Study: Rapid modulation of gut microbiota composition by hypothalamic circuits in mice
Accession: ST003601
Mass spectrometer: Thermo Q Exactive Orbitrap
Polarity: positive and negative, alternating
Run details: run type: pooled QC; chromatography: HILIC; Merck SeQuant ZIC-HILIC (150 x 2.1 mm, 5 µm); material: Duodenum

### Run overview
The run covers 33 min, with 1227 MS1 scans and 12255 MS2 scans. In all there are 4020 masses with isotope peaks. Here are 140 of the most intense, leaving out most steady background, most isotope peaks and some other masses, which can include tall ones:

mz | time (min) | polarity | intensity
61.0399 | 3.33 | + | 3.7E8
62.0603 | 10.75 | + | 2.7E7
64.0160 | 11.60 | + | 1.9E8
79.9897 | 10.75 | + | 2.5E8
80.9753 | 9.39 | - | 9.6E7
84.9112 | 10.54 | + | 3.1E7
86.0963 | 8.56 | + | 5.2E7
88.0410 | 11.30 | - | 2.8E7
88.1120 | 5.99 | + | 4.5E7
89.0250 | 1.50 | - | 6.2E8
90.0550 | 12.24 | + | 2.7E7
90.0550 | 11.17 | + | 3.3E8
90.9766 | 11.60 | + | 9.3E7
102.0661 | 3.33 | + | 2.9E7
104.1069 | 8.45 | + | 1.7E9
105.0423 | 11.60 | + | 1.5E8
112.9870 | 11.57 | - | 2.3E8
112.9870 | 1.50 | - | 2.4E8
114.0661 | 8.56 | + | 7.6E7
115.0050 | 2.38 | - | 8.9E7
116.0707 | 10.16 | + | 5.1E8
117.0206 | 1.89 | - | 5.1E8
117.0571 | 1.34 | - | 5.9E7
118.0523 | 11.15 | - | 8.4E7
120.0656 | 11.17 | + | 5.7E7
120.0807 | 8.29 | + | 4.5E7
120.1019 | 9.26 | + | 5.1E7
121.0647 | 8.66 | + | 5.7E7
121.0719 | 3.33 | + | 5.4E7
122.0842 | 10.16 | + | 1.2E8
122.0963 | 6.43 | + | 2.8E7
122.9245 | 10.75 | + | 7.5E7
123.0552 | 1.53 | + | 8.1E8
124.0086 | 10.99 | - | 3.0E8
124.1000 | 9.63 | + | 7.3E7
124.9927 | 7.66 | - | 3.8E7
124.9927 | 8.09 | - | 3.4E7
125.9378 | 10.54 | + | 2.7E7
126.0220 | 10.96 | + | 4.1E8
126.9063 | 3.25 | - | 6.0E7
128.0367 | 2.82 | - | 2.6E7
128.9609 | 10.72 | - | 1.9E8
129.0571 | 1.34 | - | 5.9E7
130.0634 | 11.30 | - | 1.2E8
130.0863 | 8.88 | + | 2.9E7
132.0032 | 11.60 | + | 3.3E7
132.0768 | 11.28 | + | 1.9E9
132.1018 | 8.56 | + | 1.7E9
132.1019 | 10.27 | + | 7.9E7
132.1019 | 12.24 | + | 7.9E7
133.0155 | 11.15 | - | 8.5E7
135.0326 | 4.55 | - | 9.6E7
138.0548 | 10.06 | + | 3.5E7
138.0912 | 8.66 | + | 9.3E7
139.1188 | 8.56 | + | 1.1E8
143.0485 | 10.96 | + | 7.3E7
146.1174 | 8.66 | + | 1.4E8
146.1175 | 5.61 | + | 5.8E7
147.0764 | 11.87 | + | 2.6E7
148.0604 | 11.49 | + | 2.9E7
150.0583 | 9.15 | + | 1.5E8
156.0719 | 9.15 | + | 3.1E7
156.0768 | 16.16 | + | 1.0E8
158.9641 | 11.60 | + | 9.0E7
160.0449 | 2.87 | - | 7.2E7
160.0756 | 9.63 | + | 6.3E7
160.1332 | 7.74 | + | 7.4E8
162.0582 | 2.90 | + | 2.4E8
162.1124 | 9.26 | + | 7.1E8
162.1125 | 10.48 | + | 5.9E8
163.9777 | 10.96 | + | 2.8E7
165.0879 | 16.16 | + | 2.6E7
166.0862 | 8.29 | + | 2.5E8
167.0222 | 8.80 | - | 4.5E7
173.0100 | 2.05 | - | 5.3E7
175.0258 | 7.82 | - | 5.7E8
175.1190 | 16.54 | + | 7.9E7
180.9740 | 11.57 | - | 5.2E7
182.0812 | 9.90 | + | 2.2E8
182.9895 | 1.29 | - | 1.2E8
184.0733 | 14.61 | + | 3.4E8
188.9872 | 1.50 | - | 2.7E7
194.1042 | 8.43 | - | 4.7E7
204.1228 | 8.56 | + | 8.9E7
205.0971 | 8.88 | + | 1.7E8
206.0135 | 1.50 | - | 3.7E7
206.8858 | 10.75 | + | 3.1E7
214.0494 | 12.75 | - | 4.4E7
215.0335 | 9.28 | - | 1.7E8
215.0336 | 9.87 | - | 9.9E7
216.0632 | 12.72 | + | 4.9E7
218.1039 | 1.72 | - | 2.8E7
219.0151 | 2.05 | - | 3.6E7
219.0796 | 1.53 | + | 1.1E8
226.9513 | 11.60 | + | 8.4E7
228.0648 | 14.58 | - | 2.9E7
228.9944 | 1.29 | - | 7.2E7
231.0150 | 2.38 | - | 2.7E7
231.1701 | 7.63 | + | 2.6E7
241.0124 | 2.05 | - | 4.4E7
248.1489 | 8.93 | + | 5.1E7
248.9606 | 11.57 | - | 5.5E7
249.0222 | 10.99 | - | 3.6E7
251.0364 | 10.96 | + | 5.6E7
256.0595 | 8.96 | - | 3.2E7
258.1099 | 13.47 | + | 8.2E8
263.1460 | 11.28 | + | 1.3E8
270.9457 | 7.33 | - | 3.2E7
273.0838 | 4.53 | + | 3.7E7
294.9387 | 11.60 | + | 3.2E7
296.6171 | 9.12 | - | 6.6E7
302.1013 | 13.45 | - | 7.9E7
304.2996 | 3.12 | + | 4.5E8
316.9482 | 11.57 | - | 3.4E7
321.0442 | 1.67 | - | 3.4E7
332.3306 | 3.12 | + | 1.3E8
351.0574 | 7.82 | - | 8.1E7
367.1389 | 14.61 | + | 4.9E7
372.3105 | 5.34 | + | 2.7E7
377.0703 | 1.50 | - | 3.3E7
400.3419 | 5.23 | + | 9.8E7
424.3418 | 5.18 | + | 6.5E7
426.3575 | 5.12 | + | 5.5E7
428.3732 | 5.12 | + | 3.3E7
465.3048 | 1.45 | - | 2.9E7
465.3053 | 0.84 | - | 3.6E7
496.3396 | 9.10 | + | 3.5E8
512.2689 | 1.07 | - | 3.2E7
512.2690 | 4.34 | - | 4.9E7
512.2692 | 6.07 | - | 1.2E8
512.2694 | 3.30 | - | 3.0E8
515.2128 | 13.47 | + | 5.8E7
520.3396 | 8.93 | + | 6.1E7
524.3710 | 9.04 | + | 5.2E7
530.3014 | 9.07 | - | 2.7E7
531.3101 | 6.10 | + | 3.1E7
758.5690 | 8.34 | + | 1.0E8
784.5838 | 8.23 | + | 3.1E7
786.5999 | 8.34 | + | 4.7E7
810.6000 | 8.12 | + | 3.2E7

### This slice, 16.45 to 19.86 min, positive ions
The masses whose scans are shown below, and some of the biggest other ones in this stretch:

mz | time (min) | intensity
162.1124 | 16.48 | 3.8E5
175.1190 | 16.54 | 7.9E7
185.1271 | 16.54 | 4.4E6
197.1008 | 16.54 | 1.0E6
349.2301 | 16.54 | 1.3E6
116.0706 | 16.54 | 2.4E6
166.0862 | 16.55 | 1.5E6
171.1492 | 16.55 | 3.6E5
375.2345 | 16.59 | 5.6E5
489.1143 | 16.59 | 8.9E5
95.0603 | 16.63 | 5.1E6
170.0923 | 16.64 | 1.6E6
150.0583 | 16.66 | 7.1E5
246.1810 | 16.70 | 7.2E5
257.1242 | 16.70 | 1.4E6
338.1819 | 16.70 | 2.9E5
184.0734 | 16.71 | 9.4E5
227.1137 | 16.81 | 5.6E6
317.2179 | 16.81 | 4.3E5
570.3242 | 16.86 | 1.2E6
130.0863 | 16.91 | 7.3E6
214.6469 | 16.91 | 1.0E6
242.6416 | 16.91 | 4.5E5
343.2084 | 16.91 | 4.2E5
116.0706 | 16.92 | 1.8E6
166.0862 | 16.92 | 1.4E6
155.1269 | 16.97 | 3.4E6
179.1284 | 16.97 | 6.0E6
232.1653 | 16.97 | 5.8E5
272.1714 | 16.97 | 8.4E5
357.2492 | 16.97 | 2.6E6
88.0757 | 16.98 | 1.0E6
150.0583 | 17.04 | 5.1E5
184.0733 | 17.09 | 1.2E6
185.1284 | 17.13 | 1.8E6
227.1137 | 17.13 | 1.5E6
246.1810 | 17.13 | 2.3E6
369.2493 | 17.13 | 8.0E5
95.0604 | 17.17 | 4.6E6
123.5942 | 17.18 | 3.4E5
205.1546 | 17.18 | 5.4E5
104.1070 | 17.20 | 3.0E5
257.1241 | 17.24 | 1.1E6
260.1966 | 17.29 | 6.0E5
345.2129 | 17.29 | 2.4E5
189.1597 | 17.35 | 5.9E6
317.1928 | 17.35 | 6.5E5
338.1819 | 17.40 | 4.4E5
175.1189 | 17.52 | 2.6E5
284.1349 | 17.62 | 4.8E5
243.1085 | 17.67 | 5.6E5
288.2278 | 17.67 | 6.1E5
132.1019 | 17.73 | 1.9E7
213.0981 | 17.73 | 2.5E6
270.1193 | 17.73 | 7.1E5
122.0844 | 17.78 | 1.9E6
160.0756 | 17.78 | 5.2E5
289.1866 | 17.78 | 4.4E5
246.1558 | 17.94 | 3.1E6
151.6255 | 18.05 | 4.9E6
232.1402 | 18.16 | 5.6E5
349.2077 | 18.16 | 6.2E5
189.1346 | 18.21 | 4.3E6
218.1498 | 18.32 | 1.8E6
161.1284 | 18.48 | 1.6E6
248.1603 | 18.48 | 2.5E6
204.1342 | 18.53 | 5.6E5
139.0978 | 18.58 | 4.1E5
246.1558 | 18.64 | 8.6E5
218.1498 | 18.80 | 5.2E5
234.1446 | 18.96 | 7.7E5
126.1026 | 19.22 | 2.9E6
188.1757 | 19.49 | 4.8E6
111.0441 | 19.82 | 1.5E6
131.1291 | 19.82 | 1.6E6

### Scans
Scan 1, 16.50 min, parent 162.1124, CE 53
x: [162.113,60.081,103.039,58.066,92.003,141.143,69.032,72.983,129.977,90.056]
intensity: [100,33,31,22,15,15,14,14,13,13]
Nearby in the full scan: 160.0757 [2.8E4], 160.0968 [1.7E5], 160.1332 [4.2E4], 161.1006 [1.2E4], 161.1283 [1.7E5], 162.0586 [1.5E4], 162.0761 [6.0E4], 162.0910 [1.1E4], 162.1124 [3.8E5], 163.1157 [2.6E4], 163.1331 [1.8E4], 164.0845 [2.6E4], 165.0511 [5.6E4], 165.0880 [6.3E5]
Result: Ion formula C7H16NO3+; adduct and structure open.
Fragment ions:
- 58.066 = C3H8N+
- 60.081 = C3H10N+
- 103.039 = C4H7O3+ (C3H9N lost)
- 162.113 = C7H16NO3+ (precursor)

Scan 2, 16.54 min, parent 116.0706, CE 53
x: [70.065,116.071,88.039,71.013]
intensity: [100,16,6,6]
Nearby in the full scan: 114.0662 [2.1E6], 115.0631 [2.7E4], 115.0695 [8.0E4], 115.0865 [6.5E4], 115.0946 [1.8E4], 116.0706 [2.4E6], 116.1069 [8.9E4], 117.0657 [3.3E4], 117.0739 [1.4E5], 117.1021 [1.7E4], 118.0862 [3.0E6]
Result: Ion formula C5H10NO2+; adduct and structure open. Class: Carboxylic acids and derivatives.
Fragment ions:
- 70.065 = C4H8N+ (CH2O2 lost)
- 71.013 = C3H3O2+ (C2H7N lost)
- 88.039 = C3H6NO2+ (C2H4 lost)
- 116.071 = C5H10NO2+ (precursor)

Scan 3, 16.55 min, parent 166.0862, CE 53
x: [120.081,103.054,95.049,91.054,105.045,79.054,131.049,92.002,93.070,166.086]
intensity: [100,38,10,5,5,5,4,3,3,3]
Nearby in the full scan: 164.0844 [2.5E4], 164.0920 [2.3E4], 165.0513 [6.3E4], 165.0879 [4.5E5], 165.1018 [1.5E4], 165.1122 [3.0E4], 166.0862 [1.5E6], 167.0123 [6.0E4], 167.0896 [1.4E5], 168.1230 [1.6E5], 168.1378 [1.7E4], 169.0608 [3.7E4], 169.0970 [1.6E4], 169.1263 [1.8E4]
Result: [M+H]+, C9H11NO2, c1cccc(CC(N)C(=O)O)c1, Phenylalanine [level 2].
Fragment ions:
- 79.054 = C6H7+ (C3H5NO2 lost)
- 91.054 = C7H7+ benzyl/tropylium
- 93.070 = C7H9+ (C2H3NO2 lost)
- 95.049 = C6H7O+ (C3H5NO lost)
- 103.054 = C8H7+ (CH5NO2 lost)
- 120.081 = C8H10N+ phenylalanine immonium
- 166.086 = C9H12NO2+ (precursor)

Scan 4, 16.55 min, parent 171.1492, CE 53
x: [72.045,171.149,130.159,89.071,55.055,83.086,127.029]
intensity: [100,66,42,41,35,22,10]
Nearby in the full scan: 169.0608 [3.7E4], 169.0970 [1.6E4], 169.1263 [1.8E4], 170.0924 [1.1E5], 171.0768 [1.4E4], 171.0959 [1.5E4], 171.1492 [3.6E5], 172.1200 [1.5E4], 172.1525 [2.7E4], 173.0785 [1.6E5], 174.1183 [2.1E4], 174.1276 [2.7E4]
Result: C9H19N2O+; most likely C9H18N2O as [M+H]+. No structure assigned.
Fragment ions:
- 55.055 = C4H7+
- 72.045 = C3H6NO+ (C6H13N lost)
- 83.086 = C6H11+ (C3H8N2O lost)
- 89.071 = C3H9N2O+ (C6H10 lost)
- 171.149 = C9H19N2O+ (precursor)
Candidates for C9H18N2O [M+H]+, with the chance of each:
- 3-Cyclohexyl-1,1-dimethylurea, CN(C)C(=O)NC1CCCCC1: 0.44
- not listed: 0.56

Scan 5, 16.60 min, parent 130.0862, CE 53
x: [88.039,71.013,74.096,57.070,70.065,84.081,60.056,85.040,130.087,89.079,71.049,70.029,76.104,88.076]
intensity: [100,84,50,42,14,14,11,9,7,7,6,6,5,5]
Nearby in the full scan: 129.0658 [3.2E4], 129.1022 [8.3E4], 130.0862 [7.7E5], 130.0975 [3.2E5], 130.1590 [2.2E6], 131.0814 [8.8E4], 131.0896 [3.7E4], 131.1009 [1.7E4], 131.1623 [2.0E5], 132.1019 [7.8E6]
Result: C6H12NO2+; most likely C6H11NO2 as [M+H]+. No structure assigned.
Fragment ions:
- 57.070 = C4H9+ (C2H3NO2 lost)
- 70.029 = C3H4NO+ (C3H8O lost)
- 70.065 = C4H8N+ (C2H4O2 lost)
- 71.013 = C3H3O2+ (C3H9N lost)
- 71.049 = C4H7O+ (C2H5NO lost)
- 74.096 = C4H12N+ (C2O2 lost)
- 84.081 = C5H10N+ (CH2O2 lost)
- 88.039 = C3H6NO2+ (C3H6 lost)
- 88.076 = C4H10NO+ (C2H2O lost)
- 130.087 = C6H12NO2+ (precursor)
Candidates for C6H11NO2 [M+H]+, with the chance of each:
- CC(C)NC(=O)C=CO (in silico): 0.09
- 3-propoxyprop-2-enamide, CCCOC=CC(N)=O: 0.03
- 3-hydroxy-N-propylprop-2-enamide, CCCNC(=O)C=CO: 0.03
- not listed: 0.85

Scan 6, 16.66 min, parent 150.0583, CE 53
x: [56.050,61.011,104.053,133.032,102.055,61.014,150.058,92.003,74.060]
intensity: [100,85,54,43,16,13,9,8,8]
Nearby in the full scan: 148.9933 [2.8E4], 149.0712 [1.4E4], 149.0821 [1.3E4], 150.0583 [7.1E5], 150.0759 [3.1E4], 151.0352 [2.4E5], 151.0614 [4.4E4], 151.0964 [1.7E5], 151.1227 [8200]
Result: Level 2: Methionine | C5H11NO2S | [M+H]+ | O=C(O)C(N)CCSC.
Fragment ions:
- 56.050 = C3H6N+ (C2H6O2S lost)
- 61.011 = C2H5S+ (C3H7NO2 lost)
- 102.055 = C4H8NO2+ (CH4S lost)
- 104.053 = C4H10NS+ (CH2O2 lost)
- 133.032 = C5H9O2S+ (NH3 lost)
- 150.058 = C5H12NO2S+ (precursor)

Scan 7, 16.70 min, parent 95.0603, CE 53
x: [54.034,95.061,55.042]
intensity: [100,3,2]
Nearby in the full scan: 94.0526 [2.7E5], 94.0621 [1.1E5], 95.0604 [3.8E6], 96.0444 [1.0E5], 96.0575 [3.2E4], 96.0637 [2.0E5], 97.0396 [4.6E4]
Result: Ion formula C5H7N2+; adduct and structure open. May be an in-source fragment.
Fragment ions:
- 54.034 = C3H4N+ (C2H3N lost)
- 95.061 = C5H7N2+ (precursor)

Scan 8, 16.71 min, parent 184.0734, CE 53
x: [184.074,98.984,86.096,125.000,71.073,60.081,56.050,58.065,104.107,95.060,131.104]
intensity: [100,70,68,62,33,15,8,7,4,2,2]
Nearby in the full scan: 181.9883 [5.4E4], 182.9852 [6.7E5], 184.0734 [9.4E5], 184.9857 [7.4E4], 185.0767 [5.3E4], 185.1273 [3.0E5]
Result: Ion formula C5H15NO4P+; adduct and structure open.
Fragment ions:
- 56.050 = C3H6N+
- 58.065 = C3H8N+
- 60.081 = C3H10N+
- 86.096 = C5H12N+ (H3PO4 lost)
- 98.984 = H4O4P+ (C5H11N lost)
- 104.107 = C5H14NO+ (HPO3 lost)
- 125.000 = C2H6O4P+ (C3H9N lost)
- 184.074 = C5H15NO4P+ (precursor)

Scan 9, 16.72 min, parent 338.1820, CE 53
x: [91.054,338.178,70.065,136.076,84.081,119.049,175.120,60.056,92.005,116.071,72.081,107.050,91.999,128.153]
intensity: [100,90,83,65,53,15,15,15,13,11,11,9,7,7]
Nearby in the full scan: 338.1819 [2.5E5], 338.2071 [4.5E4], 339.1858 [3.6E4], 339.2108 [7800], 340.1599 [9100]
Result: Small ions: 136.076 C8H10NO+, 116.071 C5H10NO2+, 107.050 C7H7O+, 91.054 C7H7+, 84.081 C5H10N+, 72.081 C4H10N+, 70.065 C4H8N+. Possible markers: 136.076 (tyrosine immonium), 91.054 (benzyl or tropylium), 84.081 (lysine or pipecolate immonium). Formula: undetermined. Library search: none.

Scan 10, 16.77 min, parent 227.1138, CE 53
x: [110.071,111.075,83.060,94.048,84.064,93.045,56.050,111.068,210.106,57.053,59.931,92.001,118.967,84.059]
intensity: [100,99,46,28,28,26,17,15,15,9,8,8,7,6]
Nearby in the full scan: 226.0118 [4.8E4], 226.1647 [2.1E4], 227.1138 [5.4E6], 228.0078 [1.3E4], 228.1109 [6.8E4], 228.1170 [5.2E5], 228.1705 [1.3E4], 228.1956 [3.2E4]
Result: C9H15N4O3+; most likely C9H14N4O3 as [M+H]+. No structure assigned. Class: Carboxylic acids and derivatives.
Fragment ions:
- 56.050 = C3H6N+
- 83.060 = C4H7N2+
- 93.045 = C5H5N2+
- 110.071 = C5H8N3+

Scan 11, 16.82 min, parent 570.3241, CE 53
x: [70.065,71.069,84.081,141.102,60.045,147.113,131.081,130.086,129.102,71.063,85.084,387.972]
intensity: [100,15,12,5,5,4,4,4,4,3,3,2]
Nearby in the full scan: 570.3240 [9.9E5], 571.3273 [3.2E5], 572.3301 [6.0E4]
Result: Ion formula C25H44N7O8+; adduct and structure open. Class: Polypeptides.
Fragment ions:
- 60.045 = C2H6NO+
- 70.065 = C4H8N+
- 84.081 = C5H10N+
- 130.086 = C6H12NO2+
- 131.081 = C5H11N2O2+
- 141.102 = C7H13N2O+
- 147.113 = C6H15N2O2+

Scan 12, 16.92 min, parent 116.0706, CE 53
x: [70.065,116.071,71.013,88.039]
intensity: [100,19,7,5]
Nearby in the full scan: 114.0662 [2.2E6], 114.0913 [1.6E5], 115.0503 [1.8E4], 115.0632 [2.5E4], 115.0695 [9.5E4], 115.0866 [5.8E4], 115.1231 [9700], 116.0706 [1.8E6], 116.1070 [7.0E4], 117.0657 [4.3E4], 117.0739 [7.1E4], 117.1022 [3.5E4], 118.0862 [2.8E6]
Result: C5H10NO2+; most likely C5H9NO2 as [M+H]+. No structure assigned. Class: Carboxylic acids and derivatives.
Fragment ions:
- 70.065 = C4H8N+ (CH2O2 lost)
- 71.013 = C3H3O2+ (C2H7N lost)
- 88.039 = C3H6NO2+ (C2H4 lost)
- 116.071 = C5H10NO2+ (precursor)
Candidates for C5H9NO2 [M+H]+, with the chance of each:
- Proline, O=C(O)C1CCCN1: 0.41
- not listed: 0.59

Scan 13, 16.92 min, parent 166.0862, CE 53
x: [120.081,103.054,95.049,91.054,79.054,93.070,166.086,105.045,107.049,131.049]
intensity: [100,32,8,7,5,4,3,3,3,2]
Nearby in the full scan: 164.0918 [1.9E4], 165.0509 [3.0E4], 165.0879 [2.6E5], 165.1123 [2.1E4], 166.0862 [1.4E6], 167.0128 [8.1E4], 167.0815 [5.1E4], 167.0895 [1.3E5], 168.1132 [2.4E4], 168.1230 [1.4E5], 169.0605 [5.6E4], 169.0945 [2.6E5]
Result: C9H11NO2, seen as [M+H]+. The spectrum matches Phenylalanine, NC(Cc1ccccc1)C(=O)O (MSI level 2).
Fragment ions:
- 79.054 = C6H7+ (C3H5NO2 lost)
- 91.054 = C7H7+ benzyl/tropylium
- 93.070 = C7H9+ (C2H3NO2 lost)
- 95.049 = C6H7O+ (C3H5NO lost)
- 103.054 = C8H7+ (CH5NO2 lost)
- 107.049 = C7H7O+ (C2H5NO lost)
- 120.081 = C8H10N+ phenylalanine immonium
- 166.086 = C9H12NO2+ (precursor)

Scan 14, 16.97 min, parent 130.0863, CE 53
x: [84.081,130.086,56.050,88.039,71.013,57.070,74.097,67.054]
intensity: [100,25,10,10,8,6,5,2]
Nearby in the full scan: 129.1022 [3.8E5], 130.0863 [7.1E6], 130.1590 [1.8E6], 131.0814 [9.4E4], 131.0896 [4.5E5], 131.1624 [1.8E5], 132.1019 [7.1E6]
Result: Ion formula C6H12NO2+; adduct and structure open. Class: Carboxylic acids and derivatives.
Fragment ions:
- 56.050 = C3H6N+ (C3H6O2 lost)
- 57.070 = C4H9+ (C2H3NO2 lost)
- 71.013 = C3H3O2+ (C3H9N lost)
- 74.097 = C4H12N+ (C2O2 lost)
- 84.081 = C5H10N+ (CH2O2 lost)
- 88.039 = C3H6NO2+ (C3H6 lost)
- 130.086 = C6H12NO2+ (precursor)

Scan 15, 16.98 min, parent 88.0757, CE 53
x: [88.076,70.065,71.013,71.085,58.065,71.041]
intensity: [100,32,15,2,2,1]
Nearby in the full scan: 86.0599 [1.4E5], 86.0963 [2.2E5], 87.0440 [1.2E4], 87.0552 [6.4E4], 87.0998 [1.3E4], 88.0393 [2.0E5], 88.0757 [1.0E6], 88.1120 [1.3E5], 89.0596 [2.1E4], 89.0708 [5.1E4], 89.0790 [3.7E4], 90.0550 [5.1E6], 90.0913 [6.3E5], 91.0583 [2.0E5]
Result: C4H10NO+; most likely C4H9NO as [M+H]+. No structure assigned.
Fragment ions:
- 58.065 = C3H8N+ (CH2O lost)
- 70.065 = C4H8N+ (H2O lost)
- 88.076 = C4H10NO+ (precursor)
Candidates for C4H9NO [M+H]+, with the chance of each:
- 2-(1-Aziridinyl)ethanol, OCCN1CC1: 0.15
- pyrrolidin-3-ol, OC1CCNC1: 0.06
- Morpholine, C1COCCN1: 0.06
- 3-aminobutan-2-one, CC(=O)C(C)N: 0.04
- not listed: 0.69

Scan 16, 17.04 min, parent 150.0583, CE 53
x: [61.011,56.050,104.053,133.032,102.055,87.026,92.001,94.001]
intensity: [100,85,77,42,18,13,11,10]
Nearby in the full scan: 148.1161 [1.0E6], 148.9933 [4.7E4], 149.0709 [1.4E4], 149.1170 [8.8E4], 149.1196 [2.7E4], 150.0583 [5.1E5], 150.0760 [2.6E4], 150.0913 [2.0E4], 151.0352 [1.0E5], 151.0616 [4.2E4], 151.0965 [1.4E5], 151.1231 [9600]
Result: [M+H]+ of Methionine (C5H11NO2S); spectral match. CSCCC(N)C(=O)O.
Fragment ions:
- 56.050 = C3H6N+ (C2H6O2S lost)
- 61.011 = C2H5S+ (C3H7NO2 lost)
- 87.026 = C4H7S+ (CH5NO2 lost)
- 102.055 = C4H8NO2+ (CH4S lost)
- 104.053 = C4H10NS+ (CH2O2 lost)
- 133.032 = C5H9O2S+ (NH3 lost)

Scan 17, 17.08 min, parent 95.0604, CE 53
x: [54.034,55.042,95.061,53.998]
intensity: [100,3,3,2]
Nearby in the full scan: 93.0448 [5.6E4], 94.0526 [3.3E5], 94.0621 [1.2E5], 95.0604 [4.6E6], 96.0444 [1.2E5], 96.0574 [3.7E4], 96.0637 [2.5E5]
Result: Ion formula C5H7N2+; adduct and structure open.
Fragment ions:
- 54.034 = C3H4N+ (C2H3N lost)
- 95.061 = C5H7N2+ (precursor)

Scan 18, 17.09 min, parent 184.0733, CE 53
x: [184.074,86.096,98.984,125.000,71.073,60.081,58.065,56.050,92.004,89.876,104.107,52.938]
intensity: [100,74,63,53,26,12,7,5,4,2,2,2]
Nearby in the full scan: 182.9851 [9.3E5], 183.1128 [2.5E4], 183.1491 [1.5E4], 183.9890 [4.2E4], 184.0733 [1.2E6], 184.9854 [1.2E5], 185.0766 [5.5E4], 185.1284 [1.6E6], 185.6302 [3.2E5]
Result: Ion formula C5H15NO4P+; adduct and structure open.
Fragment ions:
- 56.050 = C3H6N+
- 58.065 = C3H8N+
- 60.081 = C3H10N+
- 86.096 = C5H12N+ (H3PO4 lost)
- 98.984 = H4O4P+ (C5H11N lost)
- 125.000 = C2H6O4P+ (C3H9N lost)
- 184.074 = C5H15NO4P+ (precursor)

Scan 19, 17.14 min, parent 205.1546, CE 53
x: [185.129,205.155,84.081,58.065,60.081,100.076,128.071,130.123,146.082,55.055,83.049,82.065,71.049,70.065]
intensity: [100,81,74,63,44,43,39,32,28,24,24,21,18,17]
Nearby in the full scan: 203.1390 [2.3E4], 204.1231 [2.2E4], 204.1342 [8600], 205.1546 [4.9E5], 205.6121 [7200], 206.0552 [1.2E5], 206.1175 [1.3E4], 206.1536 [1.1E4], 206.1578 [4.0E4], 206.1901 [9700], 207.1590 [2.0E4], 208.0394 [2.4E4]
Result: Ion formula C9H21N2O3+; adduct and structure open. Class: Carboxylic acids and derivatives.
Fragment ions:
- 55.055 = C4H7+
- 58.065 = C3H8N+
- 60.081 = C3H10N+
- 70.065 = C4H8N+
- 71.049 = C4H7O+
- 82.065 = C5H8N+
- 83.049 = C5H7O+
- 84.081 = C5H10N+
- 100.076 = C5H10NO+
- 128.071 = C6H10NO2+
- 130.123 = C7H16NO+ (C2H5NO2 lost)
- 146.082 = C6H12NO3+ (C3H9N lost)
- 205.155 = C9H21N2O3+ (precursor)
Candidates, with the chance of each:
- 3-Hydroxy-N6,N6,N6-trimethyl-lysine, C[N+](C)(C)CCCC(O)C(N)C(=O)O as [M]+: 0.44
- [(5S)-5-amino-5-carboxy-2-hydroxypentyl]-trimethylazanium, C[N+](C)(C)CC(O)CCC(N)C(=O)O as [M+H]+: 0.06
- not listed: 0.50

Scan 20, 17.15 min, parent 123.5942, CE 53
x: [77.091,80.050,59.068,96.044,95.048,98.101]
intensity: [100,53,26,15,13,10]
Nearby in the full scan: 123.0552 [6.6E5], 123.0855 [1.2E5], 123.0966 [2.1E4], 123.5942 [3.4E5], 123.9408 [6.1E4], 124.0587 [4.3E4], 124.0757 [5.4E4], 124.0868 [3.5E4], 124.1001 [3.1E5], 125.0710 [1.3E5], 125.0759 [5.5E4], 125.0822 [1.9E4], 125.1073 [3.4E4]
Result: Formula: undetermined. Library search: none.

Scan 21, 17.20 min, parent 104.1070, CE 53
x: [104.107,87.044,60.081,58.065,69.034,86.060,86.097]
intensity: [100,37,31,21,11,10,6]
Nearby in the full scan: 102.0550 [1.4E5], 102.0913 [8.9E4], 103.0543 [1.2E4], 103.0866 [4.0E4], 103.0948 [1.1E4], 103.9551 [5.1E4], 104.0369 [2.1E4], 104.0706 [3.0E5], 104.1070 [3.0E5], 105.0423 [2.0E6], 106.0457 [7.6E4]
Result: Ion formula C5H14NO+; adduct and structure open. Class: Organonitrogen compounds. The spectrum may be mixed.
Fragment ions:
- 58.065 = C3H8N+ (C2H6O lost)
- 60.081 = C3H10N+ (C2H4O lost)
- 86.097 = C5H12N+ (H2O lost)
- 104.107 = C5H14NO+ (precursor)

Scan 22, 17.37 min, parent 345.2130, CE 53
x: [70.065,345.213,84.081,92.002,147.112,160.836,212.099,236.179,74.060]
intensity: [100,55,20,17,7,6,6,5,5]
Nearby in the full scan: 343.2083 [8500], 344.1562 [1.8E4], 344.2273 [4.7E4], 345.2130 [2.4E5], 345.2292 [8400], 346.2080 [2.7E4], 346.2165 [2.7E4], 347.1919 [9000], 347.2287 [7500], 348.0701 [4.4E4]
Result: Small ions: 84.081 C5H10N+, 74.060 C3H8NO+, 70.065 C4H8N+. Possible markers: 84.081 (lysine or pipecolate immonium), 70.065 (proline immonium). Formula candidates: C15H29N4O5+ 0.14. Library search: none.

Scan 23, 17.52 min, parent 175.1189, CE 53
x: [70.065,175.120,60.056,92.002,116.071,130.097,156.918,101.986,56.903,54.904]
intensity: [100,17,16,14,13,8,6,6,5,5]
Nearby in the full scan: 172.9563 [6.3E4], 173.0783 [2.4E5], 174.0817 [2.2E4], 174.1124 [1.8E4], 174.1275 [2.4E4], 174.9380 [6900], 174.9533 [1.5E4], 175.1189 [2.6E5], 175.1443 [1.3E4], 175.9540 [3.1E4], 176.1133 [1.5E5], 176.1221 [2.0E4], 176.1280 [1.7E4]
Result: [M+H]+ of C6H14N4O2; best candidate, uncertain: Arginine, NC(N)=NCCCC(N)C(=O)O.
Fragment ions:
- 70.065 = C4H8N+
- 116.071 = C5H10NO2+ (CH5N3 lost)
- 130.097 = C5H12N3O+ (CH3NO lost)
- 175.120 = C6H15N4O2+ (precursor)
Candidates for C6H14N4O2 [M+H]+, with the chance of each:
- Arginine, NC(N)=NCCCC(N)C(=O)O: 0.66
- not listed: 0.34

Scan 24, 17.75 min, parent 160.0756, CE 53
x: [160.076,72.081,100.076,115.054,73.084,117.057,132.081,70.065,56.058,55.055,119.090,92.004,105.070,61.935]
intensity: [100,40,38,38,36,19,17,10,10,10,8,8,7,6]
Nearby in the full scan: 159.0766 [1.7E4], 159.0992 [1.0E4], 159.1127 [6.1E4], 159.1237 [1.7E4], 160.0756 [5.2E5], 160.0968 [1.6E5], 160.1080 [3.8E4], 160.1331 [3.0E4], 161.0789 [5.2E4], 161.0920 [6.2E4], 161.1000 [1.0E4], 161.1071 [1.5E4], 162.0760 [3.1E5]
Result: C10H10NO+; most likely C10H9NO as [M+H]+. No structure assigned.

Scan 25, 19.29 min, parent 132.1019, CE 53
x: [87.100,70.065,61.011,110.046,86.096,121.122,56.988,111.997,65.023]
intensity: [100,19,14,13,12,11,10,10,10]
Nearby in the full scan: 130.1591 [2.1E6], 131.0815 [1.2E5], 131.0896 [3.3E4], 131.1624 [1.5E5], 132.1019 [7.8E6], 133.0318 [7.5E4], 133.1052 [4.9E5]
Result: C6H14NO2+; most likely C6H13NO2 as [M+H]+. No structure assigned. Much of the strong signal is not assigned to this ion.

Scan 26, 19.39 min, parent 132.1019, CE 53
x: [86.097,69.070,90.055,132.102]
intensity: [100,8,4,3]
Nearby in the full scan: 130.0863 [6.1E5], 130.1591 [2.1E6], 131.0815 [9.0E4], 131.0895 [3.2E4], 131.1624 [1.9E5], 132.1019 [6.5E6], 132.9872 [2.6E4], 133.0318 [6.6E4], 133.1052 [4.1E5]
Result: Tentatively Leucine, CC(C)CC(N)C(=O)O or a related isomer (C6H13NO2, [M+H]+). Class: Carboxylic acids and derivatives.
Fragment ions:
- 69.070 = C5H9+ (CH5NO2 lost)
- 86.097 = C5H12N+ (CH2O2 lost)
- 132.102 = C6H14NO2+ (precursor)
Candidates for C6H13NO2 [M+H]+, with the chance of each:
- Leucine, CC(C)CC(N)C(=O)O: 0.27
- Isoleucine, CCC(C)C(N)C(=O)O: 0.09
- not listed: 0.64

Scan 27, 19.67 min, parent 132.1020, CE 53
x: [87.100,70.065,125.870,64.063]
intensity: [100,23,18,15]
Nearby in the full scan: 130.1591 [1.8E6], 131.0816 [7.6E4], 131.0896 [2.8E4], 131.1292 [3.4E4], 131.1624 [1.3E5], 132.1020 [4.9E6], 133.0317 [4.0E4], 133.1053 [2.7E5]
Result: C6H14NO2+; most likely C6H13NO2 as [M+H]+. No structure assigned. Much of the strong signal is not assigned to this ion.

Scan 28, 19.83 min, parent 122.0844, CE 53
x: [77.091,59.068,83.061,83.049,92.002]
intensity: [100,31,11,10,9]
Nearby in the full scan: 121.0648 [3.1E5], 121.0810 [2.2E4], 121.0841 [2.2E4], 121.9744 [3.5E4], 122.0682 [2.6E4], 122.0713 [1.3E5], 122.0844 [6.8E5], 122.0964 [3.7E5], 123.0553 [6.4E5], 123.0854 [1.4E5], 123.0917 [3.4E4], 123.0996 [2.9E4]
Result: Small ions: 83.061 C4H7N2+. Formula: undetermined. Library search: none.

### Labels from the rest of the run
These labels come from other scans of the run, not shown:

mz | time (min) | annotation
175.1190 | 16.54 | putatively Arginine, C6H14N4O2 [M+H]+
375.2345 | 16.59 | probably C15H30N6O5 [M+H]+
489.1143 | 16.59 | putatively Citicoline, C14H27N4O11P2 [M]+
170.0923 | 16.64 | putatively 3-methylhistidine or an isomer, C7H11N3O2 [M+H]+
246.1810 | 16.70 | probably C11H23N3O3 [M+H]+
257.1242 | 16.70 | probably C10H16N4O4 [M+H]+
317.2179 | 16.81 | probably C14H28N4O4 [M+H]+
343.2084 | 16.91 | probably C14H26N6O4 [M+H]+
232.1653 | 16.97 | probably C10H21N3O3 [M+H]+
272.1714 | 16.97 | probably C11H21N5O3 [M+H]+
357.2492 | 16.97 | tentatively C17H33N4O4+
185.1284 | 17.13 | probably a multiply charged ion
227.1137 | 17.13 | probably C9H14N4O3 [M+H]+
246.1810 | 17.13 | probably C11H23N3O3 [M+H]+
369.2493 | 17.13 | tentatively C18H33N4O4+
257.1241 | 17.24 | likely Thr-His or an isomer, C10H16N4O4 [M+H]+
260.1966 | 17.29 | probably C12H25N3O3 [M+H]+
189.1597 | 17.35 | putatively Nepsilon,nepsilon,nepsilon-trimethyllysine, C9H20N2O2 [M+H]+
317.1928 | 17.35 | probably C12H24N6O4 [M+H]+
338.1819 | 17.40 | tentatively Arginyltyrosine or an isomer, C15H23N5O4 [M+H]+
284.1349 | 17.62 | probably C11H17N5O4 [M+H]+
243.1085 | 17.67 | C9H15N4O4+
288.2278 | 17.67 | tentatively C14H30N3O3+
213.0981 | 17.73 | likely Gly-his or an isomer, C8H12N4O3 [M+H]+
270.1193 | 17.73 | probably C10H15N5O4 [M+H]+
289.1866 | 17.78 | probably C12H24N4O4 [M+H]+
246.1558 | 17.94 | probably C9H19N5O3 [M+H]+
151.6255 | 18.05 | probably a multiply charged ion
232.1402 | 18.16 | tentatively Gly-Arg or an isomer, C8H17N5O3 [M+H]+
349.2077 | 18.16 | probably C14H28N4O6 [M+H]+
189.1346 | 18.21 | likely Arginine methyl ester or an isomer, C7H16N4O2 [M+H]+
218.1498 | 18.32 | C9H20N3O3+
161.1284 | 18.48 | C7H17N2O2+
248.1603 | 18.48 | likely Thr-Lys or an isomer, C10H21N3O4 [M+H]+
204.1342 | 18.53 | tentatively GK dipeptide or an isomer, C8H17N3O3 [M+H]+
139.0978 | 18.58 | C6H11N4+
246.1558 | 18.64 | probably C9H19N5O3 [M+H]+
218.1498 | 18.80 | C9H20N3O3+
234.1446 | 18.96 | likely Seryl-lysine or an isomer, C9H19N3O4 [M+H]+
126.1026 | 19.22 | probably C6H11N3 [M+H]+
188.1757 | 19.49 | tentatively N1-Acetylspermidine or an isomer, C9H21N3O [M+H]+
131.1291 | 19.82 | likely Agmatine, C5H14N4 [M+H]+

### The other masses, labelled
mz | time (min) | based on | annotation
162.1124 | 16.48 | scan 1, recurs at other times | C7H16NO3+ (perhaps background, or a peak's tail)
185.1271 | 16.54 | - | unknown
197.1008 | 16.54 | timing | probably [M+Na]+ of the molecule that gives 175.1190 (putatively Arginine)
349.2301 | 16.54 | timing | probably [2M+H]+ of the molecule that gives 175.1190 (putatively Arginine)
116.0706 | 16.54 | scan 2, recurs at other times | C5H10NO2+ (perhaps background, or a peak's tail)
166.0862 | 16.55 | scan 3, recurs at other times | putatively Phenylalanine, C9H11NO2 [M+H]+ (perhaps background, or a peak's tail)
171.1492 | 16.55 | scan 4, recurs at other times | probably C9H18N2O [M+H]+ (perhaps background, or a peak's tail)
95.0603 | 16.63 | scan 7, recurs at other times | C5H7N2+ (perhaps background, or a peak's tail)
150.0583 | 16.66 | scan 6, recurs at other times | putatively Methionine, C5H11NO2S [M+H]+ (perhaps background, or a peak's tail)
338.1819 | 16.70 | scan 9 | unknown
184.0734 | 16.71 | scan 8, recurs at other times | C5H15NO4P+ (perhaps background, or a peak's tail)
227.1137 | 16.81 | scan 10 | probably C9H14N4O3 [M+H]+
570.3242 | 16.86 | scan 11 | C25H44N7O8+
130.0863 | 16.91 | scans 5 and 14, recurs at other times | probably C6H11NO2 [M+H]+ (perhaps background, or a peak's tail)
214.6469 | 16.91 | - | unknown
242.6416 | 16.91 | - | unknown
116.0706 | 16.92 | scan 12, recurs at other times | probably C5H9NO2 [M+H]+ (perhaps background, or a peak's tail)
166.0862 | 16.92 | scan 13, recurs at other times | putatively Phenylalanine, C9H11NO2 [M+H]+ (perhaps background, or a peak's tail)
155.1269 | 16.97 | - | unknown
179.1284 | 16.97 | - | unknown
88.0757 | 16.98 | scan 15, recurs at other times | probably C4H9NO [M+H]+ (perhaps background, or a peak's tail)
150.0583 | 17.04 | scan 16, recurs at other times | putatively Methionine, C5H11NO2S [M+H]+ (perhaps background, or a peak's tail)
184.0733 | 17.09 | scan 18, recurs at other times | C5H15NO4P+ (perhaps background, or a peak's tail)
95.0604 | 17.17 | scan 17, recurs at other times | C5H7N2+ (perhaps background, or a peak's tail)
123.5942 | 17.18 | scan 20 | unknown
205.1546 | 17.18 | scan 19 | C9H21N2O3+
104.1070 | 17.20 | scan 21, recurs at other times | C5H14NO+ (the spectrum may be mixed) (perhaps background, or a peak's tail)
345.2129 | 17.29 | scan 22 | unknown
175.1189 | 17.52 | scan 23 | tentatively Arginine, C6H14N4O2 [M+H]+
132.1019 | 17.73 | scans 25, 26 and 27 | tentatively Leucine or an isomer, C6H13NO2 [M+H]+
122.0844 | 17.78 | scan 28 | unknown
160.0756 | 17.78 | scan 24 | probably C10H9NO [M+H]+
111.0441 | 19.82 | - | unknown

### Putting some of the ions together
- At 16.54 min, 3 masses probably come from one molecule, putatively Arginine (C6H14N4O2): 175.1190 [M+H]+, 197.1008 [M+Na]+ and 349.2301 [2M+H]+.